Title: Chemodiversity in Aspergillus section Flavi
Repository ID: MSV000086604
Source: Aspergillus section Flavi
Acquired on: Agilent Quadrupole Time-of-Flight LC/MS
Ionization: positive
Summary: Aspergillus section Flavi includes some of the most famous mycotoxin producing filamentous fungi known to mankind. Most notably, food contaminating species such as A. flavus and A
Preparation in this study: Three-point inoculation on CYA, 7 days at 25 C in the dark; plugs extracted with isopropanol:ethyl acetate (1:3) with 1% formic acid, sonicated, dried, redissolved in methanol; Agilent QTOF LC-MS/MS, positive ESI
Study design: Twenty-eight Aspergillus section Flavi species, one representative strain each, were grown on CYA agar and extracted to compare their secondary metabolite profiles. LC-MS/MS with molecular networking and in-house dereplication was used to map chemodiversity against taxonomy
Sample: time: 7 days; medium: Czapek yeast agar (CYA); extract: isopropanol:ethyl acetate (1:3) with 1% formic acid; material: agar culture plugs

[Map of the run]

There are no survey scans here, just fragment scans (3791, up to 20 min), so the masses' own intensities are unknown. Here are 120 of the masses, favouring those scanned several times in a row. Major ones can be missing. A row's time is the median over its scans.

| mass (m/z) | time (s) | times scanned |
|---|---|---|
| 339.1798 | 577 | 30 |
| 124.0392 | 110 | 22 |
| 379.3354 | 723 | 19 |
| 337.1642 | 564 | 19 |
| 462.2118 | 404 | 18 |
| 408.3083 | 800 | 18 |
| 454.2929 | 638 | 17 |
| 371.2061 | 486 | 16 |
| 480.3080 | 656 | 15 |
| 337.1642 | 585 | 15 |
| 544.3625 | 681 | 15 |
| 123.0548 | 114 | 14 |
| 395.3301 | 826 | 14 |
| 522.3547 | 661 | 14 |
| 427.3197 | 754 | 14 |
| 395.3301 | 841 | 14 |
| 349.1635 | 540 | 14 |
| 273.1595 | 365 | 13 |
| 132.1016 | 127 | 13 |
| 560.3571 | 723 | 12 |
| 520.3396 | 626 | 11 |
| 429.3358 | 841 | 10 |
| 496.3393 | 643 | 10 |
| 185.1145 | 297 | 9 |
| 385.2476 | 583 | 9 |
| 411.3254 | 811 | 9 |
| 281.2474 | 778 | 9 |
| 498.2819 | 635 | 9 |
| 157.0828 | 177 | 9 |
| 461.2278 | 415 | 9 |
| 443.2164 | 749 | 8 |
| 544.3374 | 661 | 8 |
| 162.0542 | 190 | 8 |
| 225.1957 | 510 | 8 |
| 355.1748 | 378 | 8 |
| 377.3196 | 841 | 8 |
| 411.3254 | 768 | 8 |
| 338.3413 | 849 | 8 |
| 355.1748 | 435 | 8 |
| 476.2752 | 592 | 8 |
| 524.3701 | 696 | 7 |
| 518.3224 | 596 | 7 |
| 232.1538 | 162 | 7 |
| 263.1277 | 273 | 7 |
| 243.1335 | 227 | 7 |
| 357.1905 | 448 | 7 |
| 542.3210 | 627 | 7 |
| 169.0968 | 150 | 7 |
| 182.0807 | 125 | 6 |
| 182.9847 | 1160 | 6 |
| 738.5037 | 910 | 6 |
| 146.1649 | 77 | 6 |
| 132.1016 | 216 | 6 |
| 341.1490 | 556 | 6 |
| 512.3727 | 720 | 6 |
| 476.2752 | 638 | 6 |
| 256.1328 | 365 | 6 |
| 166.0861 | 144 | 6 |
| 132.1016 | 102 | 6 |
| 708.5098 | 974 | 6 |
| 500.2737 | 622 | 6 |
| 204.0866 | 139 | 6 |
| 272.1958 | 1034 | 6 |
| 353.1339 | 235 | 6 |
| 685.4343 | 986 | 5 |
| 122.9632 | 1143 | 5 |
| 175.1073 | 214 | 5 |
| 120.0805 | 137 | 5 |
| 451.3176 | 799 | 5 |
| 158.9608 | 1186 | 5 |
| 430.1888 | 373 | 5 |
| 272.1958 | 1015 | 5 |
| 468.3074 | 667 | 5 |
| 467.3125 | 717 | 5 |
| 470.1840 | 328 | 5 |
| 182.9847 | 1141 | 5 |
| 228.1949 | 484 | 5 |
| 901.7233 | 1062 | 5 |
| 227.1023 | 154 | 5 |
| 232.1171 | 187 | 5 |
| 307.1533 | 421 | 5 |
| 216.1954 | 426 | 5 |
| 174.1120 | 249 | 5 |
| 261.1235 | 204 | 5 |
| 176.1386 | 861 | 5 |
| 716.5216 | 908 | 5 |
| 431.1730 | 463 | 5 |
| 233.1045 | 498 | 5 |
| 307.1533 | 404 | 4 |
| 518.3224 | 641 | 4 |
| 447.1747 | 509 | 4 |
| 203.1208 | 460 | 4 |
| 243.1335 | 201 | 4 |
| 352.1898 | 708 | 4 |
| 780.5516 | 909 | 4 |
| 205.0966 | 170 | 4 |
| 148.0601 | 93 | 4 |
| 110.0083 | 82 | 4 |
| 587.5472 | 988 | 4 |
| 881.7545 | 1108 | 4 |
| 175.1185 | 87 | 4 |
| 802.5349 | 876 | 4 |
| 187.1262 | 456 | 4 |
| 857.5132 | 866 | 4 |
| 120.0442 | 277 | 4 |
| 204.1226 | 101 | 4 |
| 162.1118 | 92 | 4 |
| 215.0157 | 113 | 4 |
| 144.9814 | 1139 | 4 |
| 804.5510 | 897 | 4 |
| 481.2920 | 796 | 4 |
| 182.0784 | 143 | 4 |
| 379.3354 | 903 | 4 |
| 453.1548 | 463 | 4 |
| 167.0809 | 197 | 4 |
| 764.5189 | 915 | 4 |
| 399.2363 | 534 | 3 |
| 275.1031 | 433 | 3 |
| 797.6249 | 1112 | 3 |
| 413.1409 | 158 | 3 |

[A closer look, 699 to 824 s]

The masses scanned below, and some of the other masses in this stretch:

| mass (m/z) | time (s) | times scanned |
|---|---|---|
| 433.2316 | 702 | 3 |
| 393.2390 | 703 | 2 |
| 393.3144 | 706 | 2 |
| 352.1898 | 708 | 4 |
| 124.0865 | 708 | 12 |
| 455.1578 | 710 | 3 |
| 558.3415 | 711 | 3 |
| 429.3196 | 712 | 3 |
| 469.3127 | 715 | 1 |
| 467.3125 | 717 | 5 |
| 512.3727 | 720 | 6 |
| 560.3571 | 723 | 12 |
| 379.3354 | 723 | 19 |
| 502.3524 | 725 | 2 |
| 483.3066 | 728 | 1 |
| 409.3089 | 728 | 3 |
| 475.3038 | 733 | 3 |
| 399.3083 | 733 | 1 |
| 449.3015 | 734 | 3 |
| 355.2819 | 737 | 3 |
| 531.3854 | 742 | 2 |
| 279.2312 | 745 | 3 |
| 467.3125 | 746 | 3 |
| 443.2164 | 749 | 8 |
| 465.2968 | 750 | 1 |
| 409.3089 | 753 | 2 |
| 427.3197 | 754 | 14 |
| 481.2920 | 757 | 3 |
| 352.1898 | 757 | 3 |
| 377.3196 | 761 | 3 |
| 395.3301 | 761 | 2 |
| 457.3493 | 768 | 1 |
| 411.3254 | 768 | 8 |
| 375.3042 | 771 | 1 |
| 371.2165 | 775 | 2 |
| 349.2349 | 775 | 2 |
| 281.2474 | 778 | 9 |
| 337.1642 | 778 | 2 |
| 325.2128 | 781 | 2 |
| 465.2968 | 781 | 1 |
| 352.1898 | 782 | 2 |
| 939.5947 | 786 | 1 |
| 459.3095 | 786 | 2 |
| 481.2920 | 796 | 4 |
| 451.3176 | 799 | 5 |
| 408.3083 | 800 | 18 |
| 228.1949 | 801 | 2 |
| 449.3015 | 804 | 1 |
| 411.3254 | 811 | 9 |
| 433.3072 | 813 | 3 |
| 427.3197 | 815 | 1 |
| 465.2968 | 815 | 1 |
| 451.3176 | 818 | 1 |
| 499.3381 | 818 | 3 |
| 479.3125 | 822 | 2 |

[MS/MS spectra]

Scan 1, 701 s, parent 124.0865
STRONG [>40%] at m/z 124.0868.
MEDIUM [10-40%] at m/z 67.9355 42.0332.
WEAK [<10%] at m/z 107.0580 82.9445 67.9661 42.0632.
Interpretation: The ion is C6H10N3+. A better scan would help confirm this.

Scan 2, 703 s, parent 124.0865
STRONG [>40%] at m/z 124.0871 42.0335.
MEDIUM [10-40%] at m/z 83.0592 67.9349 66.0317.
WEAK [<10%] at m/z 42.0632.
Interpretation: Ion formula probably C6H10N3+. A better scan would help confirm this. Confidence 0.90.
Peak formulas, by exact mass:
- 42.0335 C2H4N+ (loss of C4H6N2)
- 83.0592 C4H7N2+ (loss of C2H3N)
- 124.0871 C6H10N3+ (precursor)

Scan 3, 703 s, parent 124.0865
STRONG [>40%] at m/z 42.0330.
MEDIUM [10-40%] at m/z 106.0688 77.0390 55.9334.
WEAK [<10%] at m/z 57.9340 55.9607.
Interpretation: Likely formula C6H9N3 ([M+H]+, ion C6H10N3+). Confidence 0.70.
Peak formulas, by exact mass:
- 42.0330 C2H4N+ (loss of C4H6N2)
Ranked candidates for C6H9N3 [M+H]+:
- 3,3'-Iminobispropanenitrile, N#CCCNCCC#N: 0.15
- benzene-1,3,5-triamine, Nc1cc(N)cc(N)c1: 0.04
- Ampyzine, CN(C)c1cnccn1: 0.04
- 2-amino-4,6-dimethylpyrimidine, Cc1cc(C)nc(N)n1: 0.03
- other: 0.74

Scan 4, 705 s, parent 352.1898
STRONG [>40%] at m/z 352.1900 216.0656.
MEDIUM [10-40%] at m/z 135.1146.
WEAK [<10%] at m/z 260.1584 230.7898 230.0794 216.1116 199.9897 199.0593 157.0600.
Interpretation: Ion formula probably C22H26NO3+. Confidence 0.63.
Peak formulas, by exact mass:
- 216.0656 C12H10NO3+
- 352.1900 C22H26NO3+ (precursor)

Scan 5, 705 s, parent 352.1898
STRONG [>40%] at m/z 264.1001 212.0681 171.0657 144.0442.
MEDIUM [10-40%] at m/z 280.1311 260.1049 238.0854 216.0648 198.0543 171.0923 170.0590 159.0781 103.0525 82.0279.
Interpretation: The ion is C22H26NO3+. A better scan would help confirm this.

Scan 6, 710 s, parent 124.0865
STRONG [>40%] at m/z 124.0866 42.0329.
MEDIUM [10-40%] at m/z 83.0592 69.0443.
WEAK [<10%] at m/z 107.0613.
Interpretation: The ion is C6H10N3+. A better scan would help confirm this. Confidence 0.98.
Peak formulas, by exact mass:
- 42.0329 C2H4N+ (loss of C4H6N2)
- 69.0443 C3H5N2+ (loss of C3H5N)
- 83.0592 C4H7N2+ (loss of C2H3N)
- 124.0866 C6H10N3+ (precursor)

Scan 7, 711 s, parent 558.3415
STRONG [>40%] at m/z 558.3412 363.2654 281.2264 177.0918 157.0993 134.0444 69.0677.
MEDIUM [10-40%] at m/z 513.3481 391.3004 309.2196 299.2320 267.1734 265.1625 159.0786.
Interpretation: Ion formula probably C32H48NO7+.

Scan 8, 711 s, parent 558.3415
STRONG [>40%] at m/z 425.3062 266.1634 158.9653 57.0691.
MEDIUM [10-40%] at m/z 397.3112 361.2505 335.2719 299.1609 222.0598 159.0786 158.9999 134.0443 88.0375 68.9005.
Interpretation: Ion formula probably C32H48NO7+.

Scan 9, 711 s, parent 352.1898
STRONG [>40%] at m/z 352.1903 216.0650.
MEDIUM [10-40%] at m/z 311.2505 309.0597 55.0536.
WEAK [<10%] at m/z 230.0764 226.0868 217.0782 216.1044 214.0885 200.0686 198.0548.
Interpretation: Ion formula probably C22H26NO3+. Confidence 0.78.
Peak formulas, by exact mass:
- 55.0536 C4H7+
- 198.0548 C12H8NO2+
- 216.0650 C12H10NO3+
- 352.1903 C22H26NO3+ (precursor)

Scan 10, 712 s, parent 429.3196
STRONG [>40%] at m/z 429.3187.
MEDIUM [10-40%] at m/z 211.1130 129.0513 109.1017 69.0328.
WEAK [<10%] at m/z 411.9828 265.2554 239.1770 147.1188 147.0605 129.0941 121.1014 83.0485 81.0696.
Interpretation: Ion formula probably C24H45O6+. Confidence 0.75.
Peak formulas, by exact mass:
- 69.0328 C4H5O+
- 81.0696 C6H9+
- 83.0485 C5H7O+
- 109.1017 C8H13+
- 121.1014 C9H13+
- 429.3187 C24H45O6+ (precursor)

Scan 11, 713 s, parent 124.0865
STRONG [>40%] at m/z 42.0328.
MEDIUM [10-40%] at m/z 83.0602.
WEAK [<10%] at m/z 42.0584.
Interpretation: Likely formula C6H9N3 ([M+H]+, ion C6H10N3+). Confidence 0.77.
Peak formulas, by exact mass:
- 42.0328 C2H4N+ (loss of C4H6N2)
- 83.0602 C4H7N2+ (loss of C2H3N)
Ranked candidates for C6H9N3 [M+H]+:
- 3,3'-Iminobispropanenitrile, N#CCCNCCC#N: 0.48
- 2,5-dimethylpyrimidin-4-amine, Cc1ncc(C)c(N)n1: 0.16
- other: 0.36

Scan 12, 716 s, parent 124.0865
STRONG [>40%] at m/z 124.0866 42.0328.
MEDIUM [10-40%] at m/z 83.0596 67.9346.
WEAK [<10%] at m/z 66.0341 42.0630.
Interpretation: The ion is C6H10N3+. A better scan would help confirm this. Confidence 0.96.
Peak formulas, by exact mass:
- 42.0328 C2H4N+ (loss of C4H6N2)
- 66.0341 C4H4N+ (loss of C2H6N2)
- 83.0596 C4H7N2+ (loss of C2H3N)
- 124.0866 C6H10N3+ (precursor)

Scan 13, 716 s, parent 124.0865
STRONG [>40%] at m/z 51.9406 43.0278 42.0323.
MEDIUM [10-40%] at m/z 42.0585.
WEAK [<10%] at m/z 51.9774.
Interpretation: Ion formula probably C6H10N3+. Much of the strong signal is not assigned to this ion.

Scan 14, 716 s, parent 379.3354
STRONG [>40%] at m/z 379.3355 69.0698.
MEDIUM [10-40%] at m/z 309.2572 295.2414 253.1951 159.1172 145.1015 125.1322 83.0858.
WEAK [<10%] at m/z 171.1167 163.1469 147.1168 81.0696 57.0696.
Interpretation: Tentatively Ergosterol, CC(C)C(C)C=CC(C)C1CCC2C3=CC=C4CC(O)CCC4(C)C3CCC21C (C28H44O, [M+H-H2O]+). Confidence 0.56. Class: Steroids and steroid derivatives.
Peak formulas, by exact mass:
- 57.0696 C4H9+
- 69.0698 C5H9+
- 81.0696 C6H9+
- 83.0858 C6H11+
- 125.1322 C9H17+
- 145.1015 C11H13+
- 147.1168 C11H15+
- 159.1172 C12H15+
- 163.1469 C12H19+
- 171.1167 C13H15+
- 253.1951 C19H25+
- 295.2414 C22H31+ (loss of C6H12)
- 309.2572 C23H33+ (loss of C5H10)
- 379.3355 C28H43+ (precursor)
Ranked candidates for C28H44O [M+H-H2O]+:
- Ergosterol, CC(C)C(C)C=CC(C)C1CCC2C3=CC=C4CC(O)CCC4(C)C3CCC21C: 0.56
- other: 0.44

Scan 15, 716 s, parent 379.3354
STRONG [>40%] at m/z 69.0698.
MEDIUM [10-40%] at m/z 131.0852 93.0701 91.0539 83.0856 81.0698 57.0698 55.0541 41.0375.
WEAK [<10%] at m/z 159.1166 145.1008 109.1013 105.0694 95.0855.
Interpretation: The ion is C28H43+. A better scan would help confirm this. Confidence 0.98.
Peak formulas, by exact mass:
- 41.0375 C3H5+
- 55.0541 C4H7+
- 57.0698 C4H9+
- 69.0698 C5H9+
- 81.0698 C6H9+
- 83.0856 C6H11+
- 91.0539 C7H7+
- 93.0701 C7H9+
- 95.0855 C7H11+
- 105.0694 C8H9+
- 109.1013 C8H13+
- 131.0852 C10H11+
- 145.1008 C11H13+
- 159.1166 C12H15+
Ranked candidates:
- Ergosterol, CC(C)C(C)C=CC(C)C1CCC2C3=CC=C4CC(O)CCC4(C)C3CCC21C as [M+H-H2O]+: 0.23
- CC(C)C(C)C=CC(C)C1CCC2C3C(O)C=C4CC(O)CCC4(C)C3CCC12C as [M+H-2H2O]+: 0.07
- CC1=C(C=CC2=CCCC3(C)C2CCC3C(C)C=CC(C)C(C)C)CC(O)CC1 as [M+H-H2O]+: 0.04
- ergosta-7,22-diene-3beta,6beta-diol, CC(C)C(C)C=CC(C)C1CCC2C3=CC(O)C4CC(O)CCC4(C)C3CCC21C as [M+H-2H2O]+: 0.03
- other: 0.63

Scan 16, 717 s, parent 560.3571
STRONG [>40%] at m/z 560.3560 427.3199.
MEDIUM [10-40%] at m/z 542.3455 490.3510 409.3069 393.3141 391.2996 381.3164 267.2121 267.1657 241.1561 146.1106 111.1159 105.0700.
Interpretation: Ion formula probably C32H50NO7+. Confidence 0.80.
Peak formulas, by exact mass:
- 105.0700 C8H9+
- 111.1159 C8H15+
- 391.2996 C28H39O+
- 393.3141 C28H41O+
- 427.3199 C28H43O3+
- 490.3510 C29H48NO5+ (loss of C3H2O2)
- 542.3455 C32H48NO6+ (loss of H2O)
- 560.3560 C32H50NO7+ (precursor)

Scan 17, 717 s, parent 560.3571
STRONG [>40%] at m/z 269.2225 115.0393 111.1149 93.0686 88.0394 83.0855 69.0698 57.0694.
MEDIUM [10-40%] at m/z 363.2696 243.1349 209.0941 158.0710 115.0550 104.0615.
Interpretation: The ion is C32H50NO7+. A better scan would help confirm this.

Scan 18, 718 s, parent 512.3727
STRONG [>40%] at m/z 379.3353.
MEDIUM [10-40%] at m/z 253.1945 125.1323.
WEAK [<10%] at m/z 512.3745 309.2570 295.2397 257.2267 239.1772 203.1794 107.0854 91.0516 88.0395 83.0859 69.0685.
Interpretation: The ion is C32H50NO4+. Confidence 0.94.
Peak formulas, by exact mass:
- 83.0859 C6H11+
- 107.0854 C8H11+
- 125.1323 C9H17+
- 203.1794 C15H23+
- 253.1945 C19H25+
- 309.2570 C23H33+
- 379.3353 C28H43+
- 512.3745 C32H50NO4+ (precursor)

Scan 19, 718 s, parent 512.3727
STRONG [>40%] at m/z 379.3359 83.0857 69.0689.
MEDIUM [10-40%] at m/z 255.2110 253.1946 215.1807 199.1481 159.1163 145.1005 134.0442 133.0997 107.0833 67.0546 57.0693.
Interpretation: Ion formula probably C32H50NO4+. Confidence 0.76.
Peak formulas, by exact mass:
- 57.0693 C4H9+
- 67.0546 C5H7+
- 69.0689 C5H9+
- 83.0857 C6H11+
- 134.0442 C4H8NO4+
- 145.1005 C11H13+
- 159.1163 C12H15+
- 199.1481 C15H19+
- 253.1946 C19H25+
- 255.2110 C19H27+
- 379.3359 C28H43+
Ranked candidates for C32H49NO4 [M+H]+:
- 1-(ergostan-3beta-yl)-aspartate, CC(C)C(C)C=CC(C)C1CCC2C3=CC=C4CC(OC(=O)C(N)CC(=O)O)CCC4(C)C3CCC21C: 0.29
- other: 0.71

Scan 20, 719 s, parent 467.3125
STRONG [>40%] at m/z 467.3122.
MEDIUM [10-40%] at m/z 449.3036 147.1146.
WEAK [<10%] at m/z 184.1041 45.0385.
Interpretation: Ion formula probably C28H44NaO4+.

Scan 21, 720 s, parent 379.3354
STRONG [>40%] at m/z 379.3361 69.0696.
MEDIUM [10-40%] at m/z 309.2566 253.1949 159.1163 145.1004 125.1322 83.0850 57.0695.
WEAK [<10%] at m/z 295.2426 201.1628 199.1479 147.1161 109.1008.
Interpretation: [M+H-H2O]+ of C28H44O; probably Ergosterol, CC(C)C(C)C=CC(C)C1CCC2C3=CC=C4CC(O)CCC4(C)C3CCC21C or a near isomer. Confidence 0.75.
Peak formulas, by exact mass:
- 57.0695 C4H9+
- 69.0696 C5H9+
- 83.0850 C6H11+
- 109.1008 C8H13+
- 125.1322 C9H17+
- 145.1004 C11H13+
- 147.1161 C11H15+
- 159.1163 C12H15+
- 199.1479 C15H19+
- 201.1628 C15H21+
- 253.1949 C19H25+
- 309.2566 C23H33+ (loss of C5H10)
- 379.3361 C28H43+ (precursor)
Ranked candidates for C28H44O [M+H-H2O]+:
- Ergosterol, CC(C)C(C)C=CC(C)C1CCC2C3=CC=C4CC(O)CCC4(C)C3CCC21C: 0.28
- other: 0.72

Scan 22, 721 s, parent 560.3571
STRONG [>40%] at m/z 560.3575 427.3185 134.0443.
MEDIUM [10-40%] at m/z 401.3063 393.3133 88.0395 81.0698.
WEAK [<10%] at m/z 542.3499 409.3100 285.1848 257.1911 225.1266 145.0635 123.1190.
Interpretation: Ion formula probably C32H50NO7+. Confidence 0.80.
Peak formulas, by exact mass:
- 81.0698 C6H9+
- 88.0395 C3H6NO2+
- 134.0443 C4H8NO4+
- 145.0635 C10H9O+
- 225.1266 C16H17O+
- 285.1848 C19H25O2+
- 393.3133 C28H41O+
- 401.3063 C29H39N+•
- 409.3100 C28H41O2+
- 427.3185 C28H43O3+
- 560.3575 C32H50NO7+ (precursor)

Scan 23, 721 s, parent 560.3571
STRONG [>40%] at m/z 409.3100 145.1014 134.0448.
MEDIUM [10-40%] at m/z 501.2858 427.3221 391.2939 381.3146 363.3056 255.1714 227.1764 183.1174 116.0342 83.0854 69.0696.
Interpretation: Ion formula probably C32H50NO7+. Confidence 0.82.
Peak formulas, by exact mass:
- 69.0696 C5H9+
- 83.0854 C6H11+
- 116.0342 C4H6NO3+
- 134.0448 C4H8NO4+
- 145.1014 C11H13+
- 381.3146 C27H41O+
- 409.3100 C28H41O2+
- 427.3221 C31H41N+•

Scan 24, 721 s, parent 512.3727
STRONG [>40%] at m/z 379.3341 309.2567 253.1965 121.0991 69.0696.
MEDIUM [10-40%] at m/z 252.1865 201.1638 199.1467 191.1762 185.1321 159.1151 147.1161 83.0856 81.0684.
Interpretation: Ion formula probably C32H50NO4+. Confidence 0.83.
Peak formulas, by exact mass:
- 69.0696 C5H9+
- 83.0856 C6H11+
- 147.1161 C11H15+
- 185.1321 C14H17+
- 199.1467 C15H19+
- 201.1638 C15H21+
- 252.1865 C19H24+•
- 309.2567 C23H33+
- 379.3341 C28H43+

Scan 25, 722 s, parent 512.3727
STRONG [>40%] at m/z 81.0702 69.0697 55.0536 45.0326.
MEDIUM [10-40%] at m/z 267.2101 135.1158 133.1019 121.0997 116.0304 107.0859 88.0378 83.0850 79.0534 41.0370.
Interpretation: Ion formula probably C32H50NO4+. Confidence 0.86.
Peak formulas, by exact mass:
- 45.0326 C2H5O+
- 55.0536 C4H7+
- 69.0697 C5H9+
- 79.0534 C6H7+
- 81.0702 C6H9+
- 83.0850 C6H11+
- 107.0859 C8H11+
- 135.1158 C10H15+
- 267.2101 C20H27+

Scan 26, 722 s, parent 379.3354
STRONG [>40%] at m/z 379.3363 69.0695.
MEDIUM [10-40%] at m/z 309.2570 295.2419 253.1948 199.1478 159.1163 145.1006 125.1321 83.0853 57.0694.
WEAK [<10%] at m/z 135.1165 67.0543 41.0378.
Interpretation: [M+H-H2O]+ of C28H44O; probably Ergosterol, CC(C)C(C)C=CC(C)C1CCC2C3=CC=C4CC(O)CCC4(C)C3CCC21C or a near isomer. Confidence 0.75. Class: Steroids and steroid derivatives.
Peak formulas, by exact mass:
- 41.0378 C3H5+
- 57.0694 C4H9+
- 67.0543 C5H7+
- 69.0695 C5H9+
- 83.0853 C6H11+
- 125.1321 C9H17+
- 135.1165 C10H15+
- 145.1006 C11H13+
- 159.1163 C12H15+
- 199.1478 C15H19+
- 253.1948 C19H25+
- 295.2419 C22H31+ (loss of C6H12)
- 309.2570 C23H33+ (loss of C5H10)
- 379.3363 C28H43+ (precursor)
Ranked candidates for C28H44O [M+H-H2O]+:
- Ergosterol, CC(C)C(C)C=CC(C)C1CCC2C3=CC=C4CC(O)CCC4(C)C3CCC21C: 0.28
- other: 0.72

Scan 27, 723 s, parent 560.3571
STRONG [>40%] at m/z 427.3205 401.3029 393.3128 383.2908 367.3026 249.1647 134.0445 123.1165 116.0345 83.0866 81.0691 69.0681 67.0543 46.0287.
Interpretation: Ion formula probably C32H50NO7+. Confidence 0.55.
Peak formulas, by exact mass:
- 46.0287 CH4NO+
- 67.0543 C5H7+
- 81.0691 C6H9+
- 116.0345 C4H6NO3+
- 123.1165 C9H15+
- 134.0445 C4H8NO4+
- 393.3128 C28H41O+
- 401.3029 C26H41O3+
- 427.3205 C28H43O3+

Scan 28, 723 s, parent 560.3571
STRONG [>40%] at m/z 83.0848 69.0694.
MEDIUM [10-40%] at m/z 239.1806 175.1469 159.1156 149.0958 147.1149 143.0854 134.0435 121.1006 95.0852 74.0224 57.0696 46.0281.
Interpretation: Ion formula probably C32H50NO7+. Confidence 0.57.
Peak formulas, by exact mass:
- 46.0281 CH4NO+
- 57.0696 C4H9+
- 69.0694 C5H9+
- 83.0848 C6H11+
- 95.0852 C7H11+
- 121.1006 C9H13+
- 134.0435 C4H8NO4+
- 143.0854 C11H11+
- 149.0958 C10H13O+
- 159.1156 C12H15+
- 175.1469 C13H19+

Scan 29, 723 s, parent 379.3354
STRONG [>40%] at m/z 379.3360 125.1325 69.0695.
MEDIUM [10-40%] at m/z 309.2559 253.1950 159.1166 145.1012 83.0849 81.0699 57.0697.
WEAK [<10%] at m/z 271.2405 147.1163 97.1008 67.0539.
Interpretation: [M+H-H2O]+ of C28H44O; probably Ergosterol, CC(C)C(C)C=CC(C)C1CCC2C3=CC=C4CC(O)CCC4(C)C3CCC21C or a near isomer. Confidence 0.75. Class: Steroids and steroid derivatives.
Peak formulas, by exact mass:
- 57.0697 C4H9+
- 67.0539 C5H7+
- 69.0695 C5H9+
- 81.0699 C6H9+
- 83.0849 C6H11+
- 97.1008 C7H13+
- 125.1325 C9H17+
- 145.1012 C11H13+
- 147.1163 C11H15+
- 159.1166 C12H15+
- 253.1950 C19H25+
- 271.2405 C20H31+
- 309.2559 C23H33+ (loss of C5H10)
- 379.3360 C28H43+ (precursor)
Ranked candidates for C28H44O [M+H-H2O]+:
- Ergosterol, CC(C)C(C)C=CC(C)C1CCC2C3=CC=C4CC(O)CCC4(C)C3CCC21C: 0.28
- other: 0.72

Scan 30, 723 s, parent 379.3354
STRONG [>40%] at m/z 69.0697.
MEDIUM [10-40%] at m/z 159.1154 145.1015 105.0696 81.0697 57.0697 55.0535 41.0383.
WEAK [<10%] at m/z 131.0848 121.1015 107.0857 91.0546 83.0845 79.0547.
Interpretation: The ion is C28H43+. Confidence 0.98. Class: Steroids and steroid derivatives. A better scan would help confirm this.
Peak formulas, by exact mass:
- 41.0383 C3H5+
- 55.0535 C4H7+
- 57.0697 C4H9+
- 69.0697 C5H9+
- 79.0547 C6H7+
- 81.0697 C6H9+
- 83.0845 C6H11+
- 91.0546 C7H7+
- 105.0696 C8H9+
- 107.0857 C8H11+
- 121.1015 C9H13+
- 131.0848 C10H11+
- 145.1015 C11H13+
- 159.1154 C12H15+
Ranked candidates:
- Ergosterol, CC(C)C(C)C=CC(C)C1CCC2C3=CC=C4CC(O)CCC4(C)C3CCC21C as [M+H-H2O]+: 0.23
- CC(C)C(C)C=CC(C)C1CCC2C3C(O)C=C4CC(O)CCC4(C)C3CCC12C as [M+H-2H2O]+: 0.07
- CC1=C(C=CC2=CCCC3(C)C2CCC3C(C)C=CC(C)C(C)C)CC(O)CC1 as [M+H-H2O]+: 0.04
- ergosta-7,22-diene-3beta,6beta-diol, CC(C)C(C)C=CC(C)C1CCC2C3=CC(O)C4CC(O)CCC4(C)C3CCC21C as [M+H-2H2O]+: 0.03
- other: 0.63

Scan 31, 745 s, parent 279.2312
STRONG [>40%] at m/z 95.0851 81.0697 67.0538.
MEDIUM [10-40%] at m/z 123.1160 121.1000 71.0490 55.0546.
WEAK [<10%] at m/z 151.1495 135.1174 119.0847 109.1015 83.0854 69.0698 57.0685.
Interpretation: The ion is C18H31O2+. Confidence 1.00.
Peak formulas, by exact mass:
- 55.0546 C4H7+
- 67.0538 C5H7+
- 69.0698 C5H9+
- 71.0490 C4H7O+
- 81.0697 C6H9+
- 83.0854 C6H11+
- 95.0851 C7H11+
- 109.1015 C8H13+
- 119.0847 C9H11+
- 121.1000 C9H13+
- 123.1160 C9H15+
- 135.1174 C10H15+

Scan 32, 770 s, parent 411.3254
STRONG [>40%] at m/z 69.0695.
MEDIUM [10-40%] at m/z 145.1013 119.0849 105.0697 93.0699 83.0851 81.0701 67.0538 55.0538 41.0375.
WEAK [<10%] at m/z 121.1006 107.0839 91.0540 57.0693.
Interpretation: The ion is C28H43O2+. Confidence 1.00. Class: Steroids and steroid derivatives.
Peak formulas, by exact mass:
- 41.0375 C3H5+
- 55.0538 C4H7+
- 57.0693 C4H9+
- 67.0538 C5H7+
- 69.0695 C5H9+
- 81.0701 C6H9+
- 83.0851 C6H11+
- 91.0540 C7H7+
- 93.0699 C7H9+
- 105.0697 C8H9+
- 119.0849 C9H11+
- 121.1006 C9H13+
- 145.1013 C11H13+
Ranked candidates for C28H42O2 [M+H]+:
- CC(C)C(C)C=CC(C)C1CCC2C3=CC(=O)C4(O)CC=CCC4(C)C3CCC21C: 0.11
- cyathisterone, CC(C)C(C)C=CC(C)C1CCC2C3=CC(=O)C4CC(=O)CCC4(C)C3CCC21C: 0.07
- other: 0.82

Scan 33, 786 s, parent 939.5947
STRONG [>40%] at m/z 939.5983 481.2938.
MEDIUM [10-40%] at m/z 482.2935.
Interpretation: Likely formula C28H42O5 ([2M+Na]+, ion C56H84NaO10+). Another ion of the same compound would help confirm this. Confidence 0.90.
Peak formulas, by exact mass:
- 481.2938 C30H41O5+
- 939.5983 C56H84NaO10+ (precursor)

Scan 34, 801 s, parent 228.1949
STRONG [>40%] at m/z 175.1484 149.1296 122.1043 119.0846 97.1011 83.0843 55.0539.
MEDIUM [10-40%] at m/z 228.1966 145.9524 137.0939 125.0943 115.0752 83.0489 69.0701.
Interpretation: The ion is C13H26NO2+. Confidence 0.96.
Peak formulas, by exact mass:
- 55.0539 C4H7+
- 69.0701 C5H9+
- 83.0489 C5H7O+
- 83.0843 C6H11+
- 97.1011 C7H13+
- 115.0752 C6H11O2+
- 119.0846 C9H11+
- 175.1484 C13H19+ (loss of 2 H2O + NH3)
- 228.1966 C13H26NO2+ (precursor)

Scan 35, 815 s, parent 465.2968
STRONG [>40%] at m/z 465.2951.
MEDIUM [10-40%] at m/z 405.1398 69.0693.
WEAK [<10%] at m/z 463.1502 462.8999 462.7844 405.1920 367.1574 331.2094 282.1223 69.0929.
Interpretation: The ion is C28H42NaO4+. Another ion of the same compound would help confirm this. Confidence 0.97.
Peak formulas, by exact mass:
- 69.0693 C5H9+
- 282.1223 C16H19NaO3+•
- 465.2951 C28H42NaO4+ (precursor)

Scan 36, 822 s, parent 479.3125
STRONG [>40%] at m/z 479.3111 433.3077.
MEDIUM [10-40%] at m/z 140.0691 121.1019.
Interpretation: Ion formula probably C29H44NaO4+. Confidence 0.71.
Peak formulas, by exact mass:
- 433.3077 C28H42NaO2+ (loss of CH2O2)
- 479.3111 C29H44NaO4+ (precursor)

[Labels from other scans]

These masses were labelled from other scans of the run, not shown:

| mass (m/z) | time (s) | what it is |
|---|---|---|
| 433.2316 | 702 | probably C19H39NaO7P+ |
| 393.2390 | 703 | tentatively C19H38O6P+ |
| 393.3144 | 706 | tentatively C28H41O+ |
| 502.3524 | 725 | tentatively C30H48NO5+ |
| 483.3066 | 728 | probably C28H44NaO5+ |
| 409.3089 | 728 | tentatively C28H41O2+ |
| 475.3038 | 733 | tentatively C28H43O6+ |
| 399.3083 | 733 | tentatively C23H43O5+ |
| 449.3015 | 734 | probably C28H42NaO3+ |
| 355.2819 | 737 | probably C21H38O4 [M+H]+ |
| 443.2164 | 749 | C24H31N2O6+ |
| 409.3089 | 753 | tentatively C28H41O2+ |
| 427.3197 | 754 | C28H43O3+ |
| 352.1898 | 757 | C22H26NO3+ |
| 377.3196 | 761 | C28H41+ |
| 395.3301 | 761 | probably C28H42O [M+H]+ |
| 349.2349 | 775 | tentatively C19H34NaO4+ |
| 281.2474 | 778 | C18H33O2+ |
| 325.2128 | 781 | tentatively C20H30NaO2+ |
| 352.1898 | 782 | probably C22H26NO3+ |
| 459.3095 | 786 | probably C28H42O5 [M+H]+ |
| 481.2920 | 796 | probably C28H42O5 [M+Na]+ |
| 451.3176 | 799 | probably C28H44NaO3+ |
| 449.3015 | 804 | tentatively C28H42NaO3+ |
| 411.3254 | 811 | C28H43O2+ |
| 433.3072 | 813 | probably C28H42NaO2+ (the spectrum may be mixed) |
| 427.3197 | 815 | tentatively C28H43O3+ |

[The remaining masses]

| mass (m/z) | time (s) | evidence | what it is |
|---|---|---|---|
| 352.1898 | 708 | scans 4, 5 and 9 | tentatively C22H26NO3+ |
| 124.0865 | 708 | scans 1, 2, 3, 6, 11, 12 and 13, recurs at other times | probably C6H9N3 [M+H]+ (perhaps background, or a peak's tail) |
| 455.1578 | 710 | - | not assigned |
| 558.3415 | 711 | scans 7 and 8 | tentatively C32H48NO7+ |
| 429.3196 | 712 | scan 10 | tentatively C24H45O6+ |
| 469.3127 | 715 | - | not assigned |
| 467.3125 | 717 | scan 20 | tentatively C28H44NaO4+ |
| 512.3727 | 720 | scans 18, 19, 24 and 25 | C32H50NO4+ |
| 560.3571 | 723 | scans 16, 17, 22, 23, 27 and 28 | tentatively C32H50NO7+ |
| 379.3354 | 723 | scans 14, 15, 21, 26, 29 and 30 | likely Ergosterol or an isomer, C28H44O [M+H-H2O]+ |
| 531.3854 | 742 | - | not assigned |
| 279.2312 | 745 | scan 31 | C18H31O2+ |
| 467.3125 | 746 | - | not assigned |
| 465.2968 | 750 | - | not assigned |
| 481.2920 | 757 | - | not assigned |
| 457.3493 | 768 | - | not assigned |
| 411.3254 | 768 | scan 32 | C28H43O2+ |
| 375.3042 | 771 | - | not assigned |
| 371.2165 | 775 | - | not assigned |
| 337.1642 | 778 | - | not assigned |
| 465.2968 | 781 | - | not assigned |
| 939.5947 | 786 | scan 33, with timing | probably [2M+Na]+ of the molecule that gives 459.3095 (C28H42O5) |
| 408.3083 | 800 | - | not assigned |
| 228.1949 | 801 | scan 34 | C13H26NO2+ |
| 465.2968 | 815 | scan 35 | probably C28H42NaO4+ |
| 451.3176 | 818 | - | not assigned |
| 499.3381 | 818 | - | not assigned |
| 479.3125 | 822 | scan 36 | tentatively C29H44NaO4+ |

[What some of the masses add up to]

- At 786 s, 2 masses probably come from one molecule, C28H42O5: 459.3095 [M+H]+ and 939.5947 [2M+Na]+.